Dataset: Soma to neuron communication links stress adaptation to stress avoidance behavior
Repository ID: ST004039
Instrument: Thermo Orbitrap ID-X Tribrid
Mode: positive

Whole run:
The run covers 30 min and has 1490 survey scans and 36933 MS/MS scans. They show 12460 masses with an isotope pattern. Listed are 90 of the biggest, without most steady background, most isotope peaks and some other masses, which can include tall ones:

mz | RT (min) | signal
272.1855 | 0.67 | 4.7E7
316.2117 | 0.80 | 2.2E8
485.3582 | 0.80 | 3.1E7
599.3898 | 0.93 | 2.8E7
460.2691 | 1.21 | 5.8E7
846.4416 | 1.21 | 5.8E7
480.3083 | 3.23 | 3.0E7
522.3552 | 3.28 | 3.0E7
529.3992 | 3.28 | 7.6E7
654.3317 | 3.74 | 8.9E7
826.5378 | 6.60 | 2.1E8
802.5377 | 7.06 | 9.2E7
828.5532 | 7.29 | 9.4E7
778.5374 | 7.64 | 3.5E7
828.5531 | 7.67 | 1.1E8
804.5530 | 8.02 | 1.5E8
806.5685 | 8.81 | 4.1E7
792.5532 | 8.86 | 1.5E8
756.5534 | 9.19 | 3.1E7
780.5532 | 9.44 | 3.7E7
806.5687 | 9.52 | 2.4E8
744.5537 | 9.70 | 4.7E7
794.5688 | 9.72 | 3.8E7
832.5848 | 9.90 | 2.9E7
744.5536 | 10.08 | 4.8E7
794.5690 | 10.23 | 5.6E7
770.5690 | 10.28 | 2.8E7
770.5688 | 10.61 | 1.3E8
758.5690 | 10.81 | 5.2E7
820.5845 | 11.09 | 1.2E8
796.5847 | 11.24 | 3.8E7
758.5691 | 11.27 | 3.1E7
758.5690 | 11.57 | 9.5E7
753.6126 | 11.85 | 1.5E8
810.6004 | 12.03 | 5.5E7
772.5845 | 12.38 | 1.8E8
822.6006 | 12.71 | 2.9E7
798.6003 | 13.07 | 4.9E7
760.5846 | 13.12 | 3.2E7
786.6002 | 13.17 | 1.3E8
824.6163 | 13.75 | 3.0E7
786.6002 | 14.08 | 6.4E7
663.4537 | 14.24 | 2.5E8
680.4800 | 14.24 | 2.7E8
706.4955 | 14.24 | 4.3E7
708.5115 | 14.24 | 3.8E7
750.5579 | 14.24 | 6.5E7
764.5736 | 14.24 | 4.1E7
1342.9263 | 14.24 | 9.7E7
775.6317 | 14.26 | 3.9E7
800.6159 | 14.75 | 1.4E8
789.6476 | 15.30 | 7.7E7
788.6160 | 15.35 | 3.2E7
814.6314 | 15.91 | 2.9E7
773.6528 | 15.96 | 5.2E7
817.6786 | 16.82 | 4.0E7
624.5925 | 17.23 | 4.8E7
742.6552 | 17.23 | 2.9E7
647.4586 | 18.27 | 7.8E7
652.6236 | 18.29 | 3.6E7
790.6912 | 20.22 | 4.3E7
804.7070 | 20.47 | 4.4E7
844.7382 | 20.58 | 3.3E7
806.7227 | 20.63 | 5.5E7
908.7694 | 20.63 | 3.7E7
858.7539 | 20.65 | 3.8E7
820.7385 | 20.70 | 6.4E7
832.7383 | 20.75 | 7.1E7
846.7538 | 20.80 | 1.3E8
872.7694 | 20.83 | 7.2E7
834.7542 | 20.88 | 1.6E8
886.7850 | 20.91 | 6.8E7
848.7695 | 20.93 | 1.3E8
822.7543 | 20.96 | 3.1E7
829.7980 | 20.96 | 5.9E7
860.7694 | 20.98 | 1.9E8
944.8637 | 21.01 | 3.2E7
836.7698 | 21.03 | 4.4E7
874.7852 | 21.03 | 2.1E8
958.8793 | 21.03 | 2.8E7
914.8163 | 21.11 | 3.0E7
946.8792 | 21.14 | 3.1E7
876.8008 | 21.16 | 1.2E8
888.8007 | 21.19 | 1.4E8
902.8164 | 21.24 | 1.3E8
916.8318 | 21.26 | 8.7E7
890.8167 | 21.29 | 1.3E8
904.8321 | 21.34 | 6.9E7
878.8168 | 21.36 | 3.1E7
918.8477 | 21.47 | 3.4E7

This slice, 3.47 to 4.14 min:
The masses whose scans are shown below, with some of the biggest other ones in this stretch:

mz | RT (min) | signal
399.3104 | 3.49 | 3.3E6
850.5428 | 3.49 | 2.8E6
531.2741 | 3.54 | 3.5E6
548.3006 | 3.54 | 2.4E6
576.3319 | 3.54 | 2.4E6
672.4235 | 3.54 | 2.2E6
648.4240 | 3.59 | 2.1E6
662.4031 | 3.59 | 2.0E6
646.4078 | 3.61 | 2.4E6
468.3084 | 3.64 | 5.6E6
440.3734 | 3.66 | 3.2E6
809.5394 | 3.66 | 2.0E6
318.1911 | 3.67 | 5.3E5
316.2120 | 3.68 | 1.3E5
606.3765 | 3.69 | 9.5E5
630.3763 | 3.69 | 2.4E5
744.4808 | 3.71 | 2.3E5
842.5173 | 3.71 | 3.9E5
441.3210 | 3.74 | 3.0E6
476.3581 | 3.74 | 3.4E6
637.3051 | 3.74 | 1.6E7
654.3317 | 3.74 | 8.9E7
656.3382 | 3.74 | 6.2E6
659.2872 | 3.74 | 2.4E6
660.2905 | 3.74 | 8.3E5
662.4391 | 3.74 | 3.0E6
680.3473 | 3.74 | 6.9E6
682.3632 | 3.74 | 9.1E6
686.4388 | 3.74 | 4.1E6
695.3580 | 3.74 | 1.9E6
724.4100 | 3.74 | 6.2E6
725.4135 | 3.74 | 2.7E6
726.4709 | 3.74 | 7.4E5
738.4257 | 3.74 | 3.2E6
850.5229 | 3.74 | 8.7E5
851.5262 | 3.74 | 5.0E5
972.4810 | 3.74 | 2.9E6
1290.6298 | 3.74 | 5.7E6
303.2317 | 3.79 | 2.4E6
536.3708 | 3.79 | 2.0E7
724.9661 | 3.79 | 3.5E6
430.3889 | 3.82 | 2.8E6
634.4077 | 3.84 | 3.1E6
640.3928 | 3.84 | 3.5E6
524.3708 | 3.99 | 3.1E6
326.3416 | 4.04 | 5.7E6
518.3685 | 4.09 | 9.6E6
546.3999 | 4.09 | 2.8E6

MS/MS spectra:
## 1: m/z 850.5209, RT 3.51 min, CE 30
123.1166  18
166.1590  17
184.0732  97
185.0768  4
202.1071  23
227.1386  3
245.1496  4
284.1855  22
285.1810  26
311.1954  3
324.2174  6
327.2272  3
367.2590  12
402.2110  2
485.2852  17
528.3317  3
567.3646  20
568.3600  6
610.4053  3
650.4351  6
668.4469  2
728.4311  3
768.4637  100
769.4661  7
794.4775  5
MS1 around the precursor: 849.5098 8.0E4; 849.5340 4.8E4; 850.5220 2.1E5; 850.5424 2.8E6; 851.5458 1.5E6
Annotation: Ion formula probably C46H77NO11P+. This scan alone may not settle the call. Estimated probability 0.81. The spectrum may be mixed.
Peaks: m/z 568.3600 C27H55NO9P+ | m/z 567.3646 C28H56O9P+ | m/z 485.2852 C22H46O9P+ | m/z 284.1855 C15H26NO4+ | m/z 202.1071 C9H16NO4+ | m/z 184.0732 C5H15NO4P+ | m/z 166.1590 C11H20N+ | m/z 123.1166 C9H15+

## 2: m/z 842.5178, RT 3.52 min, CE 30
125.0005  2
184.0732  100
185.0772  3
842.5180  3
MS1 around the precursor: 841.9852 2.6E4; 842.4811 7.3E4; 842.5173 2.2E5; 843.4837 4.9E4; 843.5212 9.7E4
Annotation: Ion formula probably C44H77NO12P+. Estimated probability 0.58.
Structure candidates for C44H76NO12P [M+H]+, most likely first: CCCCCC(O)C=CC1C(O)CC(O)C1CC=CCC(=O)OCC(COP(=O)([O-])OCC[N+](C)(C)C)OC(=O)CCCCCCCCc1oc(CCC)c(C)c1C 0.13 | CCCCCC(O)C=CC1C(O)CC(O)C1CC=CCC(=O)OC(COC(=O)CCCCCCCCc1oc(CCC)c(C)c1C)COP(=O)([O-])OCC[N+](C)(C)C 0.11 | other 0.76
Peaks: m/z 842.5180 C44H77NO12P+ precursor | m/z 184.0732 C5H15NO4P+

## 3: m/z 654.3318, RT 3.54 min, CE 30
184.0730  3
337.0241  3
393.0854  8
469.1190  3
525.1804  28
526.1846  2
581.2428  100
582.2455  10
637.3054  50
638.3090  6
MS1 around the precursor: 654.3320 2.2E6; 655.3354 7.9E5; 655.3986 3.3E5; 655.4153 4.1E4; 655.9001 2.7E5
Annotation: Tentatively CC(C)(C)c1ccc(OP2(=O)OCC3(CO2)COP(=O)(Oc2ccc(C(C)(C)C)cc2C(C)(C)C)OC3)c(C(C)(C)C)c1 or a related isomer (C33H50O8P2, [M+NH4]+). This scan alone may not settle the call. Estimated probability 0.51.
Structure candidates for C33H50O8P2 [M+NH4]+, most likely first: CC(C)(C)c1ccc(OP2(=O)OCC3(CO2)COP(=O)(Oc2ccc(C(C)(C)C)cc2C(C)(C)C)OC3)c(C(C)(C)C)c1 0.36 | CC(C)(C)c1cccc(C(C)(C)C)c1OP1(=O)OCC2(CO1)COP(=O)(Oc1c(C(C)(C)C)cccc1C(C)(C)C)OC2 (in silico) 0.05 | other 0.59
Peaks: m/z 637.3054 C33H51O8P2+ loss of NH3 | m/z 581.2428 C29H43O8P2+ loss of C4H11N | m/z 525.1804 C25H35O8P2+ loss of C8H19N | m/z 393.0854 C15H23O8P2+

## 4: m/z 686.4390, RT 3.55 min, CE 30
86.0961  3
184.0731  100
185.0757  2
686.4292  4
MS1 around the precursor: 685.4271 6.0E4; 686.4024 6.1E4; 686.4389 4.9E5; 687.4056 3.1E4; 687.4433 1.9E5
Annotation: Probably PS O-30:4, C36H64NO9P, as [M+H]+. Estimated probability 0.85.
Peaks: m/z 184.0731 C5H15NO4P+

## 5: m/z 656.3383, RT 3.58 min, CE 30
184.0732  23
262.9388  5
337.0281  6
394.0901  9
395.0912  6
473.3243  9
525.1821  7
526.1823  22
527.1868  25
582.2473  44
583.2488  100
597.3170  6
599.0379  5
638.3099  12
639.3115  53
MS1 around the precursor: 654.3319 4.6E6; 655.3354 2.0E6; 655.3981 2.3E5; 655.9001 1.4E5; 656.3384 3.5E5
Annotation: Ion formula probably C33H54NO8P2+. The selected precursor is its M+2 isotope peak.

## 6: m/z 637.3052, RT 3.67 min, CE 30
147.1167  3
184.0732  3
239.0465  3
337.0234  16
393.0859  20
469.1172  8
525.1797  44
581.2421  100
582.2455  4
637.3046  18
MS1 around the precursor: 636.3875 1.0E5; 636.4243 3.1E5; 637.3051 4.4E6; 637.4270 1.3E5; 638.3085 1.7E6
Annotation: Elutes with scan 3, and together they fit one molecule, C33H50O8P2, as [M+NH4]+ there and [M+H]+ here. The ion is then C33H51O8P2+.
Structure candidates for C33H50O8P2 [M+H]+, most likely first: CC(C)(C)c1ccc(OP2(=O)OCC3(CO2)COP(=O)(Oc2ccc(C(C)(C)C)cc2C(C)(C)C)OC3)c(C(C)(C)C)c1 0.47 | other 0.53
Peaks: m/z 637.3046 C33H51O8P2+ precursor | m/z 581.2421 C29H43O8P2+ loss of C4H8 | m/z 525.1797 C25H35O8P2+ loss of C8H16 | m/z 469.1172 C21H27O8P2+ loss of C12H24 | m/z 393.0859 C15H23O8P2+ | m/z 337.0234 C11H15O8P2+

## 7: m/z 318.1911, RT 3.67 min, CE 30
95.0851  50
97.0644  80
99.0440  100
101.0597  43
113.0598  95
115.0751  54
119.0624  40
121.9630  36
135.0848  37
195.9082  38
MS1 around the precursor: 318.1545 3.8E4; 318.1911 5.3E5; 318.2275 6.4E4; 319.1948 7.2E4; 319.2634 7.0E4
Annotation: Ion formula probably C15H28NO6+. Estimated probability 0.87.
Peaks: m/z 115.0751 C6H11O2+ | m/z 113.0598 C6H9O2+ | m/z 101.0597 C5H9O2+ | m/z 99.0440 C5H7O2+ | m/z 97.0644 C6H9O+ | m/z 95.0851 C7H11+

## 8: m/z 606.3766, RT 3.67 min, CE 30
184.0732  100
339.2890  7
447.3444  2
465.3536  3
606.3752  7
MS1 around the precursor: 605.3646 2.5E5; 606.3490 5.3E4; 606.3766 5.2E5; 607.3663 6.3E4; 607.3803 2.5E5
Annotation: Ion C30H57NO9P+, likely [M+H]+ of C30H56NO9P; structure open. Estimated probability 0.76. Likely class: Glycerophospholipids.
Peaks: m/z 606.3752 C30H57NO9P+ precursor | m/z 339.2890 C21H39O3+ | m/z 184.0732 C5H15NO4P+

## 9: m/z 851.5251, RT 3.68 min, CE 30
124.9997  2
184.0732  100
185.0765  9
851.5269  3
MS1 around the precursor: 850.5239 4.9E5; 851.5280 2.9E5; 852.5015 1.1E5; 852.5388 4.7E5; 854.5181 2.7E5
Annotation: Ion formula probably C46H77NO11P+. The selected precursor is its M+1 isotope peak. Estimated probability 0.81.

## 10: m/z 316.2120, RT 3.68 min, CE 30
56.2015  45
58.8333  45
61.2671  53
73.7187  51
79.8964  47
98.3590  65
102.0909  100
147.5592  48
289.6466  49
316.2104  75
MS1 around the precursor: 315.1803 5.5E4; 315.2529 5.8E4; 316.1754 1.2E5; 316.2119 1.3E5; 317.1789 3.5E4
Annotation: Ion formula probably C16H30NO5+. This scan alone may not settle the call. Much of the strong signal is not assigned to this ion. The spectrum may be mixed.

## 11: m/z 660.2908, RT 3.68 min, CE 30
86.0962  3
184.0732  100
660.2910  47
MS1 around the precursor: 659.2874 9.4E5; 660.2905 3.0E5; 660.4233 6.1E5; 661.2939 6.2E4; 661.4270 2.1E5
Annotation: Formula: undetermined. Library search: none. The spectrum may be mixed.

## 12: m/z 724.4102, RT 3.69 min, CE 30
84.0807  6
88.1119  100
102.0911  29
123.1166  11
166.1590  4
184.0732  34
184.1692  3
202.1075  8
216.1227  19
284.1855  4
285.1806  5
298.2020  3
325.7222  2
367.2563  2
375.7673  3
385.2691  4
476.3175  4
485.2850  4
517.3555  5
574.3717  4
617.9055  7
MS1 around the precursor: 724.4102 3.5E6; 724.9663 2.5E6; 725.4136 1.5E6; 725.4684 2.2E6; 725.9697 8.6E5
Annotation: Fragments with one fitting formula: 123.1166 C9H15+, 102.0911 C5H12NO+, 88.1119 C5H14N+, 84.0807 C5H10N+. Formula: undetermined. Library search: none.

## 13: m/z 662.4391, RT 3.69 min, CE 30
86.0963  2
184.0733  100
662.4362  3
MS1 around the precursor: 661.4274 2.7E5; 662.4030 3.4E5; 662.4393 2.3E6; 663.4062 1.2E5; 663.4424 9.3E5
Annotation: Probably PS O-28:2, C34H64NO9P, as [M+H]+. Estimated probability 0.74.
Peaks: m/z 662.4362 C34H65NO9P+ precursor | m/z 184.0733 C5H15NO4P+

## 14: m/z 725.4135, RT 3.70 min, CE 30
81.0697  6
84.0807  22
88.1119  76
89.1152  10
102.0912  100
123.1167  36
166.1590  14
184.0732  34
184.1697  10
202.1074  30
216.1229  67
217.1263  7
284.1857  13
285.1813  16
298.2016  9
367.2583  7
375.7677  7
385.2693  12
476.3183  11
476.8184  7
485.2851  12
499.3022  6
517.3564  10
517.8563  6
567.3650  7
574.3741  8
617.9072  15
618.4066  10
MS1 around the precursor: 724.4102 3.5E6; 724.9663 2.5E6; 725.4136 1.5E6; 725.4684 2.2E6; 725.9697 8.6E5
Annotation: Fragments with one fitting formula: 166.1590 C11H20N+, 123.1167 C9H15+, 102.0912 C5H12NO+, 88.1119 C5H14N+, 84.0807 C5H10N+, 81.0697 C6H9+. Often a marker: 84.0807 (lysine or pipecolate immonium); isomers are possible. Tentative formulas, best first: C42H58N2NaO7+ 0.16. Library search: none. The spectrum may be mixed.

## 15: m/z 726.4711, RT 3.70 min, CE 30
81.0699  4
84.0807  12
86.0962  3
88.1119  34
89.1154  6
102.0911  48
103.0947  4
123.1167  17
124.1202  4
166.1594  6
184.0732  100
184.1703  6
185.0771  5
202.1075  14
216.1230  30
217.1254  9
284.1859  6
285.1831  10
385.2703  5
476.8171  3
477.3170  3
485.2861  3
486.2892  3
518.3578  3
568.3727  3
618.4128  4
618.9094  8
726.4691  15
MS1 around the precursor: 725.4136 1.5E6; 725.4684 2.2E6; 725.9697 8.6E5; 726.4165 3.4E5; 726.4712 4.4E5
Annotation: Fragments with one fitting formula: 123.1167 C9H15+, 102.0911 C5H12NO+, 88.1119 C5H14N+, 84.0807 C5H10N+. Formula: undetermined. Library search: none. The spectrum may be mixed.

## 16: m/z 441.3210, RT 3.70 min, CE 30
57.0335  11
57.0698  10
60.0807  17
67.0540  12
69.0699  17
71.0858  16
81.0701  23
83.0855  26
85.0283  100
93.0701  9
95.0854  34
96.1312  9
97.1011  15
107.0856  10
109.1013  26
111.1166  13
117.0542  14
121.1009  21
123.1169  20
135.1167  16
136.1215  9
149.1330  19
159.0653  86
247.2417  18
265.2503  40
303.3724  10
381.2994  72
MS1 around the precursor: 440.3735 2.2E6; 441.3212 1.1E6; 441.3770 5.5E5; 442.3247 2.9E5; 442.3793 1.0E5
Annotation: Ion C25H45O6+, likely [M+H]+ of C25H44O6; structure open. Estimated probability 0.94. Likely class: Glycerolipids.
Peaks: m/z 381.2994 C23H41O4+ loss of C2H4O2 | m/z 247.2417 C18H31+ loss of C7H14O6 | m/z 159.0653 C7H11O4+ | m/z 149.1330 C11H17+ | m/z 135.1167 C10H15+ | m/z 123.1169 C9H15+ | m/z 121.1009 C9H13+ | m/z 117.0542 C5H9O3+ | m/z 111.1166 C8H15+ | m/z 109.1013 C8H13+ | m/z 107.0856 C8H11+ | m/z 97.1011 C7H13+ | m/z 95.0854 C7H11+ | m/z 93.0701 C7H9+ | m/z 85.0283 C4H5O2+ | m/z 83.0855 C6H11+ | m/z 81.0701 C6H9+ | m/z 71.0858 C5H11+ | m/z 69.0699 C5H9+ | m/z 67.0540 C5H7+ | m/z 57.0698 C4H9+ | m/z 57.0335 C3H5O+

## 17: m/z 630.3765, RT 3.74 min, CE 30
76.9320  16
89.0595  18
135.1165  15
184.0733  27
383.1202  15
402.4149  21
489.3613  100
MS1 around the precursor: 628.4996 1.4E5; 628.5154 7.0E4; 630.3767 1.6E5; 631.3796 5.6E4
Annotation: Ion formula probably C30H58NNaO9P+. Another ion of the same compound would help confirm this.

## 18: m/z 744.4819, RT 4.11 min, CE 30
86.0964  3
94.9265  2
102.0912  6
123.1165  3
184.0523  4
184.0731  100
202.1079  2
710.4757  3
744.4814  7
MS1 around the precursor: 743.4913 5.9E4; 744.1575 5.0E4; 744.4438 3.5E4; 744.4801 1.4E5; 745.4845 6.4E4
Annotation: Probably PS 33:3, C39H70NO10P, as [M+H]+. This scan alone may not settle the call. Estimated probability 0.83.
Peaks: m/z 744.4814 C39H71NO10P+ precursor | m/z 184.0731 C5H15NO4P+ | m/z 102.0912 C5H12NO+

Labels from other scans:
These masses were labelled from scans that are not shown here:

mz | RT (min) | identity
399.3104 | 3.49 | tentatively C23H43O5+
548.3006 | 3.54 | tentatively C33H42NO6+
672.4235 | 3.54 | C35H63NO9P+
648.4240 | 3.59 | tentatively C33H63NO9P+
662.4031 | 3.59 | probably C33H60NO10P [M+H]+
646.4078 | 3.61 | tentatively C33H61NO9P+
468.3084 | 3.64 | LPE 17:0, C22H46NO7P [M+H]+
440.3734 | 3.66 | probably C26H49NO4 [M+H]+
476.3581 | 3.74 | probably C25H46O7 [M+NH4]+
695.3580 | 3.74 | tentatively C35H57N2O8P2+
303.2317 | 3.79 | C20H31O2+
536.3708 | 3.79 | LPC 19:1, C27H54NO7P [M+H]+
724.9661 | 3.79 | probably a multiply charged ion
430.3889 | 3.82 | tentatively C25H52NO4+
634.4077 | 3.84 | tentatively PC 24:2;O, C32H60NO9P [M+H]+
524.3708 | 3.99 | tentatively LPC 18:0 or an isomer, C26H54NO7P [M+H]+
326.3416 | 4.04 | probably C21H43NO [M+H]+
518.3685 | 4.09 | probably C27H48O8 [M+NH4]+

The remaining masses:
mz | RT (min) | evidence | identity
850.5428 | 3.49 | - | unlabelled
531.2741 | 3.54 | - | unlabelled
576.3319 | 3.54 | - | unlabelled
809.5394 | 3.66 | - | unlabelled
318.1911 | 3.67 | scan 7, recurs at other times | tentatively C15H28NO6+ (perhaps background, or a peak's tail)
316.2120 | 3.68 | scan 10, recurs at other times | tentatively C16H30NO5+ (the spectrum may be mixed) (perhaps background, or a peak's tail)
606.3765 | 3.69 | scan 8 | probably C30H56NO9P [M+H]+
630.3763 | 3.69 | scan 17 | tentatively C30H58NNaO9P+
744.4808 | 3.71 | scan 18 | likely PS 33:3, C39H70NO10P [M+H]+
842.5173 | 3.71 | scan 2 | tentatively C44H77NO12P+
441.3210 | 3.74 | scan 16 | probably C25H44O6 [M+H]+
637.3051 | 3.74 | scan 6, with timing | probably [M+H]+ of the molecule that gives 654.3317 (C33H50O8P2), usually a lab contaminant
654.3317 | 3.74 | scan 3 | tentatively CC(C)(C)c1ccc(OP2(=O)OCC3(CO2)COP(=O)(Oc2ccc(C(C)(C)C)cc2C(C)(C)C)OC3)c(C(C)(C)C)c1 or an isomer, C33H50O8P2 [M+NH4]+, usually a lab contaminant
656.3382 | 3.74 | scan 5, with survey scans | probably an isotope peak of 654.3317
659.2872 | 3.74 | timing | probably [M+Na]+ of the molecule that gives 654.3317 (C33H50O8P2), usually a lab contaminant
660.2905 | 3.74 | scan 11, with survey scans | probably an isotope peak of 659.2872
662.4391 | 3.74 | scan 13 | likely PS O-28:2, C34H64NO9P [M+H]+
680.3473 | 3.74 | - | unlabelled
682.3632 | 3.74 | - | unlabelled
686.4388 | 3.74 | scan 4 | likely PS O-30:4, C36H64NO9P [M+H]+
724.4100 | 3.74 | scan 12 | unlabelled
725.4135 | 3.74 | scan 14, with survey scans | probably an isotope peak of 724.4100
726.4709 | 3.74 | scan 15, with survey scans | probably an isotope peak of 724.9661
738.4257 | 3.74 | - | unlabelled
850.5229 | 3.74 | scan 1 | tentatively C46H77NO11P+ (the spectrum may be mixed)
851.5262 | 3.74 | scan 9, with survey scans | probably an isotope peak of 850.5229
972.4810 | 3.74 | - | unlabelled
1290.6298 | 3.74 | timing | probably [2M+NH4]+ of the molecule that gives 654.3317 (C33H50O8P2), usually a lab contaminant
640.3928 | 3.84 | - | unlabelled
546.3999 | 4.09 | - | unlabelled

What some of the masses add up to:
- At 3.74 min, 4 masses probably come from one molecule, tentatively CC(C)(C)c1ccc(OP2(=O)OCC3(CO2)COP(=O)(Oc2ccc(C(C)(C)C)cc2C(C)(C)C)OC3)c(C(C)(C)C)c1 or an isomer (C33H50O8P2), usually a lab contaminant: 654.3317 [M+NH4]+, 637.3051 [M+H]+, 659.2872 [M+Na]+ and 1290.6298 [2M+NH4]+.